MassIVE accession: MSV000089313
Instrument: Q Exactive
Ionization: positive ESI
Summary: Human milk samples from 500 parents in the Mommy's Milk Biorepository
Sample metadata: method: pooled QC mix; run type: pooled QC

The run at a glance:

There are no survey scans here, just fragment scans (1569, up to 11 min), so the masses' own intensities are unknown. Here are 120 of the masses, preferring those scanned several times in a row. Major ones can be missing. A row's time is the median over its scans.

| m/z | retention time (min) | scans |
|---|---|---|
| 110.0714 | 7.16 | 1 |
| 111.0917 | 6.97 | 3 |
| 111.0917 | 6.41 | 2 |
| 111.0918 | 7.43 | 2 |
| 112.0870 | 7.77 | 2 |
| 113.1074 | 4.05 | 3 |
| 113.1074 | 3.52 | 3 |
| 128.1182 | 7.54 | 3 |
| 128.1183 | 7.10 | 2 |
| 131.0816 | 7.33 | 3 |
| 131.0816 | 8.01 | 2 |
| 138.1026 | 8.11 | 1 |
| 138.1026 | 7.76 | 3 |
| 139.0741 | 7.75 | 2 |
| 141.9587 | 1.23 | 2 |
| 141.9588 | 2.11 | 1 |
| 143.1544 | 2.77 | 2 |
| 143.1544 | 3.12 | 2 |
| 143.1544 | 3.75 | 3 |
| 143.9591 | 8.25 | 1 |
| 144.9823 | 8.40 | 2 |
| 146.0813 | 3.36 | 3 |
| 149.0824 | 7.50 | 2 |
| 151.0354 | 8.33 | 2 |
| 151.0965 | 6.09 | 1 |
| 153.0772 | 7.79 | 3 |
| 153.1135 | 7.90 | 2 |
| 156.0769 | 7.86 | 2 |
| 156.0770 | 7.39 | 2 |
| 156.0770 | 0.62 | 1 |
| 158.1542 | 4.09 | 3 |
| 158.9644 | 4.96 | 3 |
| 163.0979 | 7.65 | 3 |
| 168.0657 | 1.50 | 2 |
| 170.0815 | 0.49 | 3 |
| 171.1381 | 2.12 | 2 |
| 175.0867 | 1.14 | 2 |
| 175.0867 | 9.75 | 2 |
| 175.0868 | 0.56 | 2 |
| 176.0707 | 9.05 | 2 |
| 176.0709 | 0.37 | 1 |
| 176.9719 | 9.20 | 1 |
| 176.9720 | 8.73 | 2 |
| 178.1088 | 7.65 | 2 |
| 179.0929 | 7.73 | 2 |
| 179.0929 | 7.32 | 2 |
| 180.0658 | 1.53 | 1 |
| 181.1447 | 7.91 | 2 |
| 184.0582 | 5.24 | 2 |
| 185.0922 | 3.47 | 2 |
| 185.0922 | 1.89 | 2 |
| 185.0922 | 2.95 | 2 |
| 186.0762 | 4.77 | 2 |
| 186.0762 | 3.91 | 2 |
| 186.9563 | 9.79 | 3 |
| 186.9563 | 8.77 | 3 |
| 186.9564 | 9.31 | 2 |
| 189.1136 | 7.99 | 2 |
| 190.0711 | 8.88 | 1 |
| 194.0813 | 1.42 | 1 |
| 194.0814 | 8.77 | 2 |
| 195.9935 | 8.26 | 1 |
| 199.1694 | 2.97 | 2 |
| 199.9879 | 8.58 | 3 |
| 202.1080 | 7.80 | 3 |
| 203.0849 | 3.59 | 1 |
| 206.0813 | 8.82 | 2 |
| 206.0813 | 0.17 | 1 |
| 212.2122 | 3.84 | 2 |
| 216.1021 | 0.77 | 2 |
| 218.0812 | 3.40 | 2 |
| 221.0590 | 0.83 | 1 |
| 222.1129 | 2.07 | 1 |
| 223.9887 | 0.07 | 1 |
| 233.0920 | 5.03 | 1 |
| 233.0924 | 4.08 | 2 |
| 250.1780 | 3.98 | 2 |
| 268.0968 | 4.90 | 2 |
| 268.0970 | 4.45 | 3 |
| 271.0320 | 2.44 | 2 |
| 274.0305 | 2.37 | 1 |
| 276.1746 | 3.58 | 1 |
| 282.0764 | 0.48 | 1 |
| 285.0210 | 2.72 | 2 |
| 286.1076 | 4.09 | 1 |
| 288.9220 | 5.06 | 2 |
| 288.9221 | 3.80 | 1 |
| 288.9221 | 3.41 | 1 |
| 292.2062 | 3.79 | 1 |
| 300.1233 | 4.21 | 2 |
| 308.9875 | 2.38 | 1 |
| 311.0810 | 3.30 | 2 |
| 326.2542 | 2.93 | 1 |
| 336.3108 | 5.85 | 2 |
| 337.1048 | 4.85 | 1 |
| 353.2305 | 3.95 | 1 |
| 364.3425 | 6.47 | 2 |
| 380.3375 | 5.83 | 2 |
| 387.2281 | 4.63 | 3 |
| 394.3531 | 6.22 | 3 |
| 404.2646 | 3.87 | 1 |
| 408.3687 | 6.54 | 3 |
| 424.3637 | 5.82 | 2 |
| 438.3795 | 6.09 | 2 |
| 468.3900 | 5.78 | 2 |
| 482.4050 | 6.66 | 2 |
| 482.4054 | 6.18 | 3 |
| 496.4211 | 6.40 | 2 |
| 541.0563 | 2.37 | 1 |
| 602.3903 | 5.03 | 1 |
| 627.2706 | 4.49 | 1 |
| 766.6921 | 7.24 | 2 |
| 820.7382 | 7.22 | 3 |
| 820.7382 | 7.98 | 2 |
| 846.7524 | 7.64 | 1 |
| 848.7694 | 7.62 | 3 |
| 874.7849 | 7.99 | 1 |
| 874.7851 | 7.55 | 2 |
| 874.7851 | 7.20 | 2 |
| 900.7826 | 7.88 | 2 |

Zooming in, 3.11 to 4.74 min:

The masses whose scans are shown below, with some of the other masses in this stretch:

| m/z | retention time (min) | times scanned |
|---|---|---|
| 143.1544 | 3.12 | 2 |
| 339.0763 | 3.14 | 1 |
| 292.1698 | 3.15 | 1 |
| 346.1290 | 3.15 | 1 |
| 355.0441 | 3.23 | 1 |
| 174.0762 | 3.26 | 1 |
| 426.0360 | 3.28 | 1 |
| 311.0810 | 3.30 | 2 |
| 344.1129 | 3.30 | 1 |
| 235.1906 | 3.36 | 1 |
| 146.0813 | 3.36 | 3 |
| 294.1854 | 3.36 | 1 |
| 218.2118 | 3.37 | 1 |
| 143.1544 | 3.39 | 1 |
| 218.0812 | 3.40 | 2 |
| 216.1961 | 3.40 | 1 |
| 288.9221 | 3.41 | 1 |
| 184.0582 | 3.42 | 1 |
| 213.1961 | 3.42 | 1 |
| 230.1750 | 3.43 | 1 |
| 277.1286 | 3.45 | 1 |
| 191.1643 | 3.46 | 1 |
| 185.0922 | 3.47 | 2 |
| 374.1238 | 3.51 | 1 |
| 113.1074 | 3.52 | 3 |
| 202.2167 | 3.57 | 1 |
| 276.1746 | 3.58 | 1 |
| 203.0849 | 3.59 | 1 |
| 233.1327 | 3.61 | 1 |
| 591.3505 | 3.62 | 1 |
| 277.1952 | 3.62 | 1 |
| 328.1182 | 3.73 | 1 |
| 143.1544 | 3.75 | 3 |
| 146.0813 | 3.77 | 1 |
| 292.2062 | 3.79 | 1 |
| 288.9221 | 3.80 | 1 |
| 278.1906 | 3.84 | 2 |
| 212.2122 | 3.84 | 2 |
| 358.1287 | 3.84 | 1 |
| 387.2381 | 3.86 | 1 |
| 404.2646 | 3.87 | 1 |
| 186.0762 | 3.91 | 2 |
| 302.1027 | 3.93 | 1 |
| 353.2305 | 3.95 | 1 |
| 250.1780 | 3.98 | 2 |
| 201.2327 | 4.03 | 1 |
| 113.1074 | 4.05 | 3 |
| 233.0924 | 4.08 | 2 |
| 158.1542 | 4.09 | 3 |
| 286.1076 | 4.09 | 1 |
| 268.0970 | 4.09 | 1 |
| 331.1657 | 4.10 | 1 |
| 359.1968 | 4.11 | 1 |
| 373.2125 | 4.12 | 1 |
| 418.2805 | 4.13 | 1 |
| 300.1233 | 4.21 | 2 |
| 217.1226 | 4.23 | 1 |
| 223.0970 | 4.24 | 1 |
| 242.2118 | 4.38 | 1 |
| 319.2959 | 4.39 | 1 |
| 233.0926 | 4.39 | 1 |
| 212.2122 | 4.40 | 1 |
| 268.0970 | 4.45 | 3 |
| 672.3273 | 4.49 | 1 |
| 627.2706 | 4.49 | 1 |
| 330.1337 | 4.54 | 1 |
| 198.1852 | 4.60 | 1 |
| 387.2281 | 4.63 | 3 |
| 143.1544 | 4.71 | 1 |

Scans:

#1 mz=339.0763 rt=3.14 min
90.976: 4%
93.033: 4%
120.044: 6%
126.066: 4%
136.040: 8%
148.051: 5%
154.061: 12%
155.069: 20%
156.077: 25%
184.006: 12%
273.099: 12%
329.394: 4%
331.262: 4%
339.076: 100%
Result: Likely formula C13H14N4O5S ([M+H]+, ion C13H15N4O5S+). Likely class: Benzene and substituted derivatives.
Candidates for C13H14N4O5S [M+H]+, with the chance of each: COc1cc(NS(=O)(=O)c2ccc(NC=O)cc2)nc(OC)n1, p=0.49 | COc1cc(OC)nc(NS(=O)(=O)c2ccc(NC=O)cc2)n1 (in silico), p=0.06 | other, p=0.45
Peak formulas, by exact mass: 93.033: C6H5O+ | 120.044: C7H6NO+ | 126.066: C5H8N3O+ | 136.040: C7H6NO2+ | 148.051: C7H6N3O+ (loss of C6H9NO4S) | 154.061: C6H8N3O2+ (loss of C7H7NO3S) | 155.069: C6H9N3O2+• | 156.077: C6H10N3O2+ (loss of C7H5NO3S) | 184.006: C7H6NO3S+ (loss of C6H9N3O2) | 273.099: C13H13N4O3+ (loss of H2O2S) | 339.076: precursor

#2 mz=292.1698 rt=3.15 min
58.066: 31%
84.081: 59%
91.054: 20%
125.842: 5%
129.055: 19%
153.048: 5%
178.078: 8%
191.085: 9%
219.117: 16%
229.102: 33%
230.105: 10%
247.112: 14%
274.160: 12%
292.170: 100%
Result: Likely formula C20H21NO ([M+H]+, ion C20H22NO+). Likely class: Dibenzocycloheptenes.
Candidates for C20H21NO [M+H]+, with the chance of each: CN(C)CCC=C1c2ccccc2C2OC2c2ccccc21, p=0.24 | CN(C)CCC=C1c2ccccc2CC(=O)c2ccccc21 (in silico), p=0.14 | other, p=0.62
Peak formulas, by exact mass: 58.066: C3H8N+ | 84.081: C5H10N+ | 91.054: C7H7+ | 178.078: C14H10+• | 191.085: C15H11+ (loss of C5H11NO) | 219.117: C17H15+ (loss of C3H7NO) | 229.102: C18H13+ | 247.112: C18H15O+ (loss of C2H7N) | 274.160: C20H20N+ (loss of H2O) | 292.170: precursor

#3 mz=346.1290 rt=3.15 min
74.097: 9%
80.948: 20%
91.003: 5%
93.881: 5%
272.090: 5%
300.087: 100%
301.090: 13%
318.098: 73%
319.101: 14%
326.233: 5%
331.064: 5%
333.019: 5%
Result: Likely formula C18H19NO6 ([M+H]+, ion C18H20NO6+).
Peak formulas, by exact mass: 74.097: C4H12N+ | 91.003: C2H3O4+ | 300.087: C16H14NO5+ (loss of C2H6O) | 318.098: C16H16NO6+ (loss of C2H4)

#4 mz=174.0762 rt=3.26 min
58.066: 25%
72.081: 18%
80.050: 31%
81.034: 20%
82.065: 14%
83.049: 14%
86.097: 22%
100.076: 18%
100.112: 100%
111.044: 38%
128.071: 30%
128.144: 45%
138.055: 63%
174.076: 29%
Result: Best ion formula, uncertain: C7H12NO4+.
Peak formulas, by exact mass: 58.066: C3H8N+ (loss of C4H4O4) | 72.081: C4H10N+ (loss of C3H2O4) | 80.050: C5H6N+ (loss of C2H6O4) | 81.034: C5H5O+ (loss of C2H7NO3) | 82.065: C5H8N+ (loss of C2H4O4) | 83.049: C5H7O+ (loss of C2H5NO3) | 86.097: C5H12N+ (loss of C2O4) | 100.076: C5H10NO+ (loss of C2H2O3) | 111.044: C6H7O2+ (loss of CH5NO2) | 128.071: C6H10NO2+ (loss of CH2O2) | 138.055: C7H8NO2+ (loss of 2 H2O) | 174.076: precursor

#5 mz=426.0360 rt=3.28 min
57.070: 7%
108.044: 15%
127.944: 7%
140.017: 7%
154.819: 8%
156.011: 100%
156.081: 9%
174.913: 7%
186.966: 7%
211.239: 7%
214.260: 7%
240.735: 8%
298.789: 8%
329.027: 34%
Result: Likely formula C15H15N5O4S3 ([M+H]+, ion C15H16N5O4S3+). Likely class: Benzene and substituted derivatives.
Candidates for C15H15N5O4S3 [M+H]+, with the chance of each: Cc1nnc(NS(=O)(=O)c2ccc(NS(=O)(=O)c3ccc(N)cc3)cc2)s1 (in silico), p=0.22 | other, p=0.78
Peak formulas, by exact mass: 57.070: C4H9+ | 108.044: C6H6NO+ | 140.017: C6H6NOS+ | 156.011: C6H6NO2S+ | 156.081: C11H10N+

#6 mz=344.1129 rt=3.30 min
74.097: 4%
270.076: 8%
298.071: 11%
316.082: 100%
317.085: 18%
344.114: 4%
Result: Likely formula C18H17NO6 ([M+H]+, ion C18H18NO6+).
Peak formulas, by exact mass: 270.076: C15H12NO4+ (loss of C3H6O2) | 298.071: C16H12NO5+ (loss of C2H6O) | 316.082: C16H14NO6+ (loss of C2H4) | 344.114: precursor

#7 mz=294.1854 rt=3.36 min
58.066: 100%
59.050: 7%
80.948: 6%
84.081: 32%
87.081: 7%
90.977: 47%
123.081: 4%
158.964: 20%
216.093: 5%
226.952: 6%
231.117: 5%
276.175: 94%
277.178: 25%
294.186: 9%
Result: Likely formula C20H23NO ([M+H]+, ion C20H24NO+). Likely class: Dibenzocycloheptenes.
Peak formulas, by exact mass: 58.066: C3H8N+ | 59.050: C3H7O+ | 84.081: C5H10N+ | 87.081: C5H11O+ | 123.081: C8H11O+ (loss of C12H13N) | 231.117: C18H15+ | 276.175: C20H22N+ (loss of H2O) | 294.186: precursor

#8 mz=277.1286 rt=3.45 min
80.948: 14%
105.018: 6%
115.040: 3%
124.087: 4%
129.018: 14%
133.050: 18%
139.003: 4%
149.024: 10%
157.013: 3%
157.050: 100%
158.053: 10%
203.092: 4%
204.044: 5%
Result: [M+H]+ of C12H20O7: Triethyl citrate, CCOC(=O)CC(O)(CC(=O)OCC)C(=O)OCC. Likely class: Carboxylic acids and derivatives.
Candidates for C12H20O7 [M+H]+, with the chance of each: Triethyl citrate, CCOC(=O)CC(O)(CC(=O)OCC)C(=O)OCC, p=0.91 | other, p=0.09
Peak formulas, by exact mass: 105.018: C3H5O4+ (loss of C9H16O3) | 129.018: C5H5O4+ (loss of C7H16O3) | 133.050: C5H9O4+ (loss of C7H12O3) | 149.024: C8H5O3+ | 157.050: C7H9O4+ (loss of C5H12O3)

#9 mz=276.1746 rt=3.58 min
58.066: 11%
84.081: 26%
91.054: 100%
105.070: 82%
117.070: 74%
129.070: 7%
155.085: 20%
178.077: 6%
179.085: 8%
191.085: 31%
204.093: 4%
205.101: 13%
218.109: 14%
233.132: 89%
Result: Likely formula C20H21N ([M+H]+, ion C20H22N+). Likely class: Dibenzocycloheptenes.
Peak formulas, by exact mass: 58.066: C3H8N+ | 84.081: C5H10N+ (loss of C15H12) | 91.054: C7H7+ (loss of C13H15N) | 105.070: C8H9+ (loss of C12H13N) | 117.070: C9H9+ (loss of C11H13N) | 129.070: C10H9+ (loss of C10H13N) | 155.085: C12H11+ (loss of C8H11N) | 179.085: C14H11+ (loss of C6H11N) | 191.085: C15H11+ (loss of C5H11N) | 205.101: C16H13+ (loss of C4H9N) | 218.109: C17H14+• | 233.132: C18H17+ (loss of C2H5N)

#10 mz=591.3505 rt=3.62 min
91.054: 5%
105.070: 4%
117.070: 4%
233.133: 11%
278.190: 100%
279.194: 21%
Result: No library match. No formula scored well.

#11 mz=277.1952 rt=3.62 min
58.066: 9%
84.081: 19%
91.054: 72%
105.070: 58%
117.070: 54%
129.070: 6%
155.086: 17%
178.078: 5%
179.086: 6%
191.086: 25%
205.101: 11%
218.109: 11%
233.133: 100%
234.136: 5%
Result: Likely calcium adduct ion: CaC15H29N2+.

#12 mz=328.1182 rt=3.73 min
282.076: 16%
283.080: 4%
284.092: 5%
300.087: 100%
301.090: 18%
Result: Likely formula C18H17NO5 ([M+H]+, ion C18H18NO5+).
Peak formulas, by exact mass: 282.076: C16H12NO4+ (loss of C2H6O) | 284.092: C16H14NO4+ (loss of C2H4O) | 300.087: C16H14NO5+ (loss of C2H4)

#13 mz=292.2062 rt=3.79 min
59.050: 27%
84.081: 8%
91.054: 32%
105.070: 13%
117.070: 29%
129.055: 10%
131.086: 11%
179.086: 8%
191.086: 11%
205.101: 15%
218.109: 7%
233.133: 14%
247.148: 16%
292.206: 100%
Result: Likely formula C21H25N ([M+H]+, ion C21H26N+).
Candidates for C21H25N [M+H]+, with the chance of each: Melitracen, CN(C)CCC=C1c2ccccc2C(C)(C)c2ccccc21, p=0.12 | CN(C)CCCC12CCC(c3ccccc31)c1ccccc12, p=0.08 | CN(C)CCCC1c2ccccc2C2CC2c2ccccc21, p=0.05 | CC1Cc2ccccc2C(=CCCN(C)C)c2ccccc21, p=0.03 | other, p=0.72
Peak formulas, by exact mass: 84.081: C5H10N+ | 91.054: C7H7+ | 105.070: C8H9+ (loss of C13H17N) | 117.070: C9H9+ (loss of C12H17N) | 131.086: C10H11+ (loss of C11H15N) | 179.086: C14H11+ (loss of C7H15N) | 191.086: C15H11+ (loss of C6H15N) | 205.101: C16H13+ (loss of C5H13N) | 218.109: C17H14+• | 233.133: C18H17+ (loss of C3H9N) | 247.148: C19H19+ (loss of C2H7N) | 292.206: precursor

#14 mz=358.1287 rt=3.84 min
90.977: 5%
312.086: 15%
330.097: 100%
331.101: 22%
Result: Likely formula C19H19NO6 ([M+H]+, ion C19H20NO6+).
Peak formulas, by exact mass: 312.086: C17H14NO5+ (loss of C2H6O) | 330.097: C17H16NO6+ (loss of C2H4)

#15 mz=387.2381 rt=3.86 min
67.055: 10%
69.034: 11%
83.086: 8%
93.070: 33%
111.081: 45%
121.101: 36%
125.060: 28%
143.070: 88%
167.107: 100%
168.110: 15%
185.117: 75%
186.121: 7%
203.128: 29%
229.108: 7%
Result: C20H34O7, seen as [M+H]+. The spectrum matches 2-[5-[2-[2-[5-(2-hydroxypropyl)oxolan-2-yl]propanoyloxy]propyl]oxolan-2-yl]propanoic acid, CC(O)CC1CCC(C(C)C(=O)OC(C)CC2CCC(C(C)C(=O)O)O2)O1 (MSI level 2). (Organic acids and derivatives / Carboxylic acids and derivatives).
Peak formulas, by exact mass: 67.055: C5H7+ | 69.034: C4H5O+ | 83.086: C6H11+ | 93.070: C7H9+ | 111.081: C7H11O+ | 121.101: C9H13+ | 125.060: C7H9O2+ | 143.070: C7H11O3+ (*C1CCC(C(C)C(=O)O)O1) | 167.107: C10H15O2+ | 185.117: C10H17O3+ | 203.128: C10H19O4+ (loss of C10H16O3)

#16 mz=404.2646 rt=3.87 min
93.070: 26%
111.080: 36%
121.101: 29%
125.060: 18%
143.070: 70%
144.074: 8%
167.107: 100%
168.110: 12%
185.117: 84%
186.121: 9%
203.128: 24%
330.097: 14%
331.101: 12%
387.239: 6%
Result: Comes out with scan 15, and together they fit one molecule, C20H34O7, as [M+H]+ there and [M+NH4]+ here. Level 2: 2-[5-[2-[2-[5-(2-hydroxypropyl)oxolan-2-yl]propanoyloxy]propyl]oxolan-2-yl]propanoic acid | C20H34O7 | [M+NH4]+ | CC(O)CC1CCC(C(C)C(=O)OC(C)CC2CCC(C(C)C(=O)O)O2)O1. Compound class: Organic acids and derivatives > Carboxylic acids and derivatives.
Peak formulas, by exact mass: 93.070: C7H9+ | 111.080: C7H11O+ | 121.101: C9H13+ | 125.060: C7H9O2+ | 143.070: C7H11O3+ (*C1CCC(C(C)C(=O)O)O1) | 167.107: C10H15O2+ | 185.117: C10H17O3+ | 203.128: C10H19O4+

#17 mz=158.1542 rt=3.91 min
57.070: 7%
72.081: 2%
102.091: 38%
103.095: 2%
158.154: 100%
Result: Likely formula C9H19NO ([M+H]+, ion C9H20NO+).
Peak formulas, by exact mass: 57.070: C4H9+ (loss of C5H11NO) | 72.081: C4H10N+ (loss of C5H10O) | 102.091: C5H12NO+ (loss of C4H8) | 158.154: precursor

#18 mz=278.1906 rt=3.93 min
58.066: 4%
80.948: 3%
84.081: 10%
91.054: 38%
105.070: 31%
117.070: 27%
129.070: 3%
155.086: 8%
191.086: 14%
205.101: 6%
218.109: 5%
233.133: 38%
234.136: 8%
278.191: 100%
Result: The ion is C20H24N+. Likely class: Dibenzocycloheptenes.
Peak formulas, by exact mass: 58.066: C3H8N+ | 84.081: C5H10N+ (loss of C15H14) | 91.054: C7H7+ (loss of C13H17N) | 105.070: C8H9+ (loss of C12H15N) | 117.070: C9H9+ (loss of C11H15N) | 129.070: C10H9+ (loss of C10H15N) | 155.086: C12H11+ (loss of C8H13N) | 191.086: C15H11+ (loss of C5H13N) | 205.101: C16H13+ (loss of C4H11N) | 218.109: C17H14+• | 233.133: C18H17+ (loss of C2H7N) | 278.191: precursor

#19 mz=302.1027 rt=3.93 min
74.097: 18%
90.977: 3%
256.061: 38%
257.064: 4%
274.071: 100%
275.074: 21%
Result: Best ion formula, uncertain: C16H16NO5+.
Candidates for C16H15NO5 [M+H]+, with the chance of each: CCOC(=O)c1cn2c(cc1=O)-c1cc(O)c(O)cc1CC2, p=0.07 | CCOC(=O)c1cn2c3c(cc(OC)cc3c1=O)C(=O)CC2, p=0.07 | other, p=0.86
Peak formulas, by exact mass: 256.061: C14H10NO4+ (loss of C2H6O) | 274.071: C14H12NO5+ (loss of C2H4)

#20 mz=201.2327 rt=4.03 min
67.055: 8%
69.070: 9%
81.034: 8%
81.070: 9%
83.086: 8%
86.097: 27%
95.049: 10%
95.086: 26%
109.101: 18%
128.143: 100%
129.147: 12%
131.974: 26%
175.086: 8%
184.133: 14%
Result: Likely formula C12H28N2 ([M+H]+, ion C12H29N2+).
Candidates for C12H28N2 [M+H]+, with the chance of each: N,N,N',N'-tetraethylbutane-1,4-diamine, CCN(CC)CCCCN(CC)CC, p=0.34 | other, p=0.66
Peak formulas, by exact mass: 67.055: C5H7+ | 69.070: C5H9+ | 81.070: C6H9+ | 83.086: C6H11+ | 86.097: C5H12N+ (loss of C7H17N) | 95.086: C7H11+ | 109.101: C8H13+ | 128.143: C8H18N+ (loss of C4H11N)

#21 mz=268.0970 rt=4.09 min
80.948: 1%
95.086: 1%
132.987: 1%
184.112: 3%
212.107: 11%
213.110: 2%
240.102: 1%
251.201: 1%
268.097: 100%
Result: The ion is C16H14NO3+. Likely class: Coumarins and derivatives.
Peak formulas, by exact mass: 184.112: C13H14N+ (loss of C3O3) | 212.107: C14H14NO+ (loss of C2O2) | 240.102: C15H14NO2+ (loss of CO) | 268.097: precursor

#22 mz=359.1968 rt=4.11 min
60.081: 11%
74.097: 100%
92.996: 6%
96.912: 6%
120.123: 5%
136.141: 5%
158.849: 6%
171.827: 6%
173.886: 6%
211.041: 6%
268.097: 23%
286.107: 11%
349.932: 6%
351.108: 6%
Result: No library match. Formula candidates: C20H27N2O4+ 0.27. Low-mass fragments fit 74.097 C4H12N+, 60.081 C3H10N+.

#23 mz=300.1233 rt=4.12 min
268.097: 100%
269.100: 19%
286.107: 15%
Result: Likely formula C17H17NO4 ([M+H]+, ion C17H18NO4+). Likely class: Coumarins and derivatives.
Candidates for C17H17NO4 [M+H]+, with the chance of each: COC(=O)c1cc2cc3c4c(c2oc1=O)CCCN4CCC3 (in silico), p=0.20 | other, p=0.80
Peak formulas, by exact mass: 268.097: C16H14NO3+ (loss of CH4O) | 286.107: C16H16NO4+ (loss of CH2)

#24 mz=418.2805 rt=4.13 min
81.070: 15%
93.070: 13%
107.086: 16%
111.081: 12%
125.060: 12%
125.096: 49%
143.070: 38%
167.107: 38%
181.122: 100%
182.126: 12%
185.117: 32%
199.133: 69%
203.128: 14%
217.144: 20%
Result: Likely formula C21H36O7 ([M+NH4]+, ion C21H40NO7+). Likely class: Carboxylic acids and derivatives.
Candidates for C21H36O7 [M+NH4]+, with the chance of each: Bonactin, CCC(O)CC1CCC(C(C)C(=O)OC(C)CC2CCC(C(C)C(=O)O)O2)O1, p=0.25 | homononactyl nonactate, CCC(CC1CCC(C(C)C(=O)O)O1)OC(=O)C(C)C1CCC(CC(C)O)O1, p=0.08 | Feigrisolide C, CCC(O)CC1CCC(O)C(C)C(=O)OC(C)CC2CCC(O2)C(C)C(=O)O1, p=0.07 | other, p=0.60
Peak formulas, by exact mass: 81.070: C6H9+ | 93.070: C7H9+ | 107.086: C8H11+ | 111.081: C7H11O+ | 125.060: C7H9O2+ | 125.096: C8H13O+ | 143.070: C7H11O3+ | 167.107: C10H15O2+ | 181.122: C11H17O2+ | 185.117: C10H17O3+ | 199.133: C11H19O3+ | 203.128: C10H19O4+ | 217.144: C11H21O4+

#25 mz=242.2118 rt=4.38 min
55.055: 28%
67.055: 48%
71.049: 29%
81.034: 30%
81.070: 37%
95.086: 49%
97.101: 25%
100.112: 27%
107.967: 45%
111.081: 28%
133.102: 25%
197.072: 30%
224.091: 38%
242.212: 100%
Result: The ion is C14H28NO2+.
Candidates for C14H24O2 [M+NH4]+, with the chance of each: Neryl butyrate, CCCC(=O)OCC=C(C)CCC=C(C)C, p=0.10 | 1,5-Dimethyl-1-vinylhex-4-enyl isobutyrate, C=CC(C)(CCC=C(C)C)OC(=O)C(C)C, p=0.07 | other, p=0.83
Peak formulas, by exact mass: 55.055: C4H7+ (loss of C10H21NO2) | 67.055: C5H7+ (loss of C9H21NO2) | 71.049: C4H7O+ (loss of C10H21NO) | 81.034: C5H5O+ | 81.070: C6H9+ (loss of C8H19NO2) | 95.086: C7H11+ (loss of C7H17NO2) | 97.101: C7H13+ (loss of C7H15NO2) | 100.112: C6H14N+ (loss of C8H14O2) | 111.081: C7H11O+ (loss of C7H17NO) | 133.102: C10H13+ | 242.212: precursor

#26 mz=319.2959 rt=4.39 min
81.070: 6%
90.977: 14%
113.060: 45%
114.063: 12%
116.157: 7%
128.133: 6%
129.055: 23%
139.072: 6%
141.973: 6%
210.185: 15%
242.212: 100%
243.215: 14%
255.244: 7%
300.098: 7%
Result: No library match. Formula candidates: C17H39N2O3+ 0.20. Low-mass fragments fit 113.060 C6H9O2+, 81.070 C6H9+.

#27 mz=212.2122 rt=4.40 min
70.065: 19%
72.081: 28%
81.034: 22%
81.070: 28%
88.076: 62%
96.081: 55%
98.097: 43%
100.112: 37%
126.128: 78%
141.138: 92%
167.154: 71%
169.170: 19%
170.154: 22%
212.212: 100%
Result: The ion is C12H26N3+. This ion alone may not settle the call.
Peak formulas, by exact mass: 70.065: C4H8N+ (loss of C8H18N2) | 72.081: C4H10N+ (loss of C8H16N2) | 81.070: C6H9+ (loss of C6H17N3) | 96.081: C6H10N+ (loss of C6H16N2) | 98.097: C6H12N+ (loss of C6H14N2) | 100.112: C6H14N+ (loss of C6H12N2) | 126.128: C8H16N+ (loss of C4H10N2) | 141.138: C8H17N2+ (loss of C4H9N) | 167.154: C10H19N2+ (loss of C2H7N) | 169.170: C10H21N2+ (loss of C2H5N) | 212.212: precursor

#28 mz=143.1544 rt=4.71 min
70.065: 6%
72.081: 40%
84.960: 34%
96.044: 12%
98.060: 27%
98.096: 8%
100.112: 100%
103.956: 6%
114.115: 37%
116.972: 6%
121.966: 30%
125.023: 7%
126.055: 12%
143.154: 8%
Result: Likely formula C8H18N2 ([M+H]+, ion C8H19N2+).
Peak formulas, by exact mass: 70.065: C4H8N+ (loss of C4H11N) | 72.081: C4H10N+ (loss of C4H9N) | 98.096: C6H12N+ (loss of C2H7N) | 100.112: C6H14N+ (loss of C2H5N) | 143.154: precursor

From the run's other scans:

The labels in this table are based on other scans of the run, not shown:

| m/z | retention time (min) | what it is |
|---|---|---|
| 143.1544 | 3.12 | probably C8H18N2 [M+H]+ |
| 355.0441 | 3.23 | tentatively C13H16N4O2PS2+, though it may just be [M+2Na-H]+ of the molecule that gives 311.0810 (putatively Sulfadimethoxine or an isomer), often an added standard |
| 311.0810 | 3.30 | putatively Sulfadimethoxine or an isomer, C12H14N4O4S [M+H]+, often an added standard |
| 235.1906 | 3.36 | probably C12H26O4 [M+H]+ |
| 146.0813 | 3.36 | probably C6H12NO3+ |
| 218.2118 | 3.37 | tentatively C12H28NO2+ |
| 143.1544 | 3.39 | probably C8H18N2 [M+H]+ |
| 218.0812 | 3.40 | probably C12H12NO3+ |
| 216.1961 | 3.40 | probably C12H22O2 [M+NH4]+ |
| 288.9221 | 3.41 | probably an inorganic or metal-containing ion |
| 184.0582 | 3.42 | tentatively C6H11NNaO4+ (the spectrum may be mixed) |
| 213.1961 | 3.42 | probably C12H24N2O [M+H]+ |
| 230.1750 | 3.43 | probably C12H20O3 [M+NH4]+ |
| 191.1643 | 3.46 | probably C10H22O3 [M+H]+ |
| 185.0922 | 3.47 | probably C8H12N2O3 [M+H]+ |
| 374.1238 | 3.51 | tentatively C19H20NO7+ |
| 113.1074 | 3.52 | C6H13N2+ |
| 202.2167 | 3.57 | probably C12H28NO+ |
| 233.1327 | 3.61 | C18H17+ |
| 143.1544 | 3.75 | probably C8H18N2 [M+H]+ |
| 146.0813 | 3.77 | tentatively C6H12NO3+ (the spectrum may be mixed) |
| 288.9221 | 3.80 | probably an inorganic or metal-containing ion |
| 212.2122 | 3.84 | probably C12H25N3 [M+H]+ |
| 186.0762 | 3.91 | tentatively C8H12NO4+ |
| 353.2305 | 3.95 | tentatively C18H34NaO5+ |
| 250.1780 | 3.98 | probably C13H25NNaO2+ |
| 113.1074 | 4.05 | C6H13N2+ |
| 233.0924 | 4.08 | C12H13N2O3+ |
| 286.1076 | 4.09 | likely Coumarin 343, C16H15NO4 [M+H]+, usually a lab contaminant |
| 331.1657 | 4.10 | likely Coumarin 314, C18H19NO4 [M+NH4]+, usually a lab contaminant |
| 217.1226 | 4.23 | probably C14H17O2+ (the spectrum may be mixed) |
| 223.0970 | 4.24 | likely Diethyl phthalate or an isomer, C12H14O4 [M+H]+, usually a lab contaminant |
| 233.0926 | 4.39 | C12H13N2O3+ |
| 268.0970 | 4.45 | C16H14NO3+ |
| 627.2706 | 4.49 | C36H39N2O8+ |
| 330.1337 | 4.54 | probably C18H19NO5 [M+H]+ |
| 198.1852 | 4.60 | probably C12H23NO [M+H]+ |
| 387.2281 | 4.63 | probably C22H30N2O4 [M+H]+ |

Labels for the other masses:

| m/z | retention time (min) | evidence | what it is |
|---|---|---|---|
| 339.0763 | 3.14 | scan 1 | probably C13H14N4O5S [M+H]+ |
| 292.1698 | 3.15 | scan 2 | probably C20H21NO [M+H]+ |
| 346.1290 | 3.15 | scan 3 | probably C18H19NO6 [M+H]+ |
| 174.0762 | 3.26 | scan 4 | tentatively C7H12NO4+ |
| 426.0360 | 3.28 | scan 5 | probably C15H15N5O4S3 [M+H]+ |
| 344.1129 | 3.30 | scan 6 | probably C18H17NO6 [M+H]+ |
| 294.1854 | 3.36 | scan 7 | probably C20H23NO [M+H]+ |
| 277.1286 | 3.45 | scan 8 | Triethyl citrate, C12H20O7 [M+H]+, usually a lab contaminant |
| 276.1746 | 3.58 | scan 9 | probably C20H21N [M+H]+ |
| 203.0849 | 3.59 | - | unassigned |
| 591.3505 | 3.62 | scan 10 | unassigned |
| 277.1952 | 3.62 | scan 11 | probably a calcium adduct ion |
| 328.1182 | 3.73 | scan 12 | probably C18H17NO5 [M+H]+ |
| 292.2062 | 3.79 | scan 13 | probably C21H25N [M+H]+ |
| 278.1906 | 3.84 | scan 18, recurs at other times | C20H24N+ (perhaps background, or a peak's tail) |
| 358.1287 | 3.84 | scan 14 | probably C19H19NO6 [M+H]+ |
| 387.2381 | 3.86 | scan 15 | putatively 2-[5-[2-[2-[5-(2-hydroxypropyl)oxolan-2-yl]propanoyloxy]propyl]oxolan-2-yl]propanoic acid, C20H34O7 [M+H]+ |
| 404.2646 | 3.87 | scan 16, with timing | probably [M+NH4]+ of the molecule that gives 387.2381 (C20H34O7) |
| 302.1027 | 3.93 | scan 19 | tentatively C16H16NO5+ |
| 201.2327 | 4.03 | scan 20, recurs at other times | probably C12H28N2 [M+H]+ (perhaps background, or a peak's tail) |
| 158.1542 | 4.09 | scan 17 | probably C9H19NO [M+H]+ |
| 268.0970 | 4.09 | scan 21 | C16H14NO3+ |
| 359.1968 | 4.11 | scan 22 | unassigned |
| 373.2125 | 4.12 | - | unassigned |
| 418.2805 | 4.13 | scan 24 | probably C21H36O7 [M+NH4]+ |
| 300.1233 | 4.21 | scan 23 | probably C17H17NO4 [M+H]+ |
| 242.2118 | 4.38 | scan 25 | C14H28NO2+ |
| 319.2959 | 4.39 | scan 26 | unassigned |
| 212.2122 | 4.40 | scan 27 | probably C12H26N3+ |
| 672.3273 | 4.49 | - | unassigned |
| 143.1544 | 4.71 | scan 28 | probably C8H18N2 [M+H]+ |

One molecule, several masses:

- At 3.86 min, 2 masses probably come from one molecule, putatively 2-[5-[2-[2-[5-(2-hydroxypropyl)oxolan-2-yl]propanoyloxy]propyl]oxolan-2-yl]propanoic acid (C20H34O7): 387.2381 [M+H]+ and 404.2646 [M+NH4]+.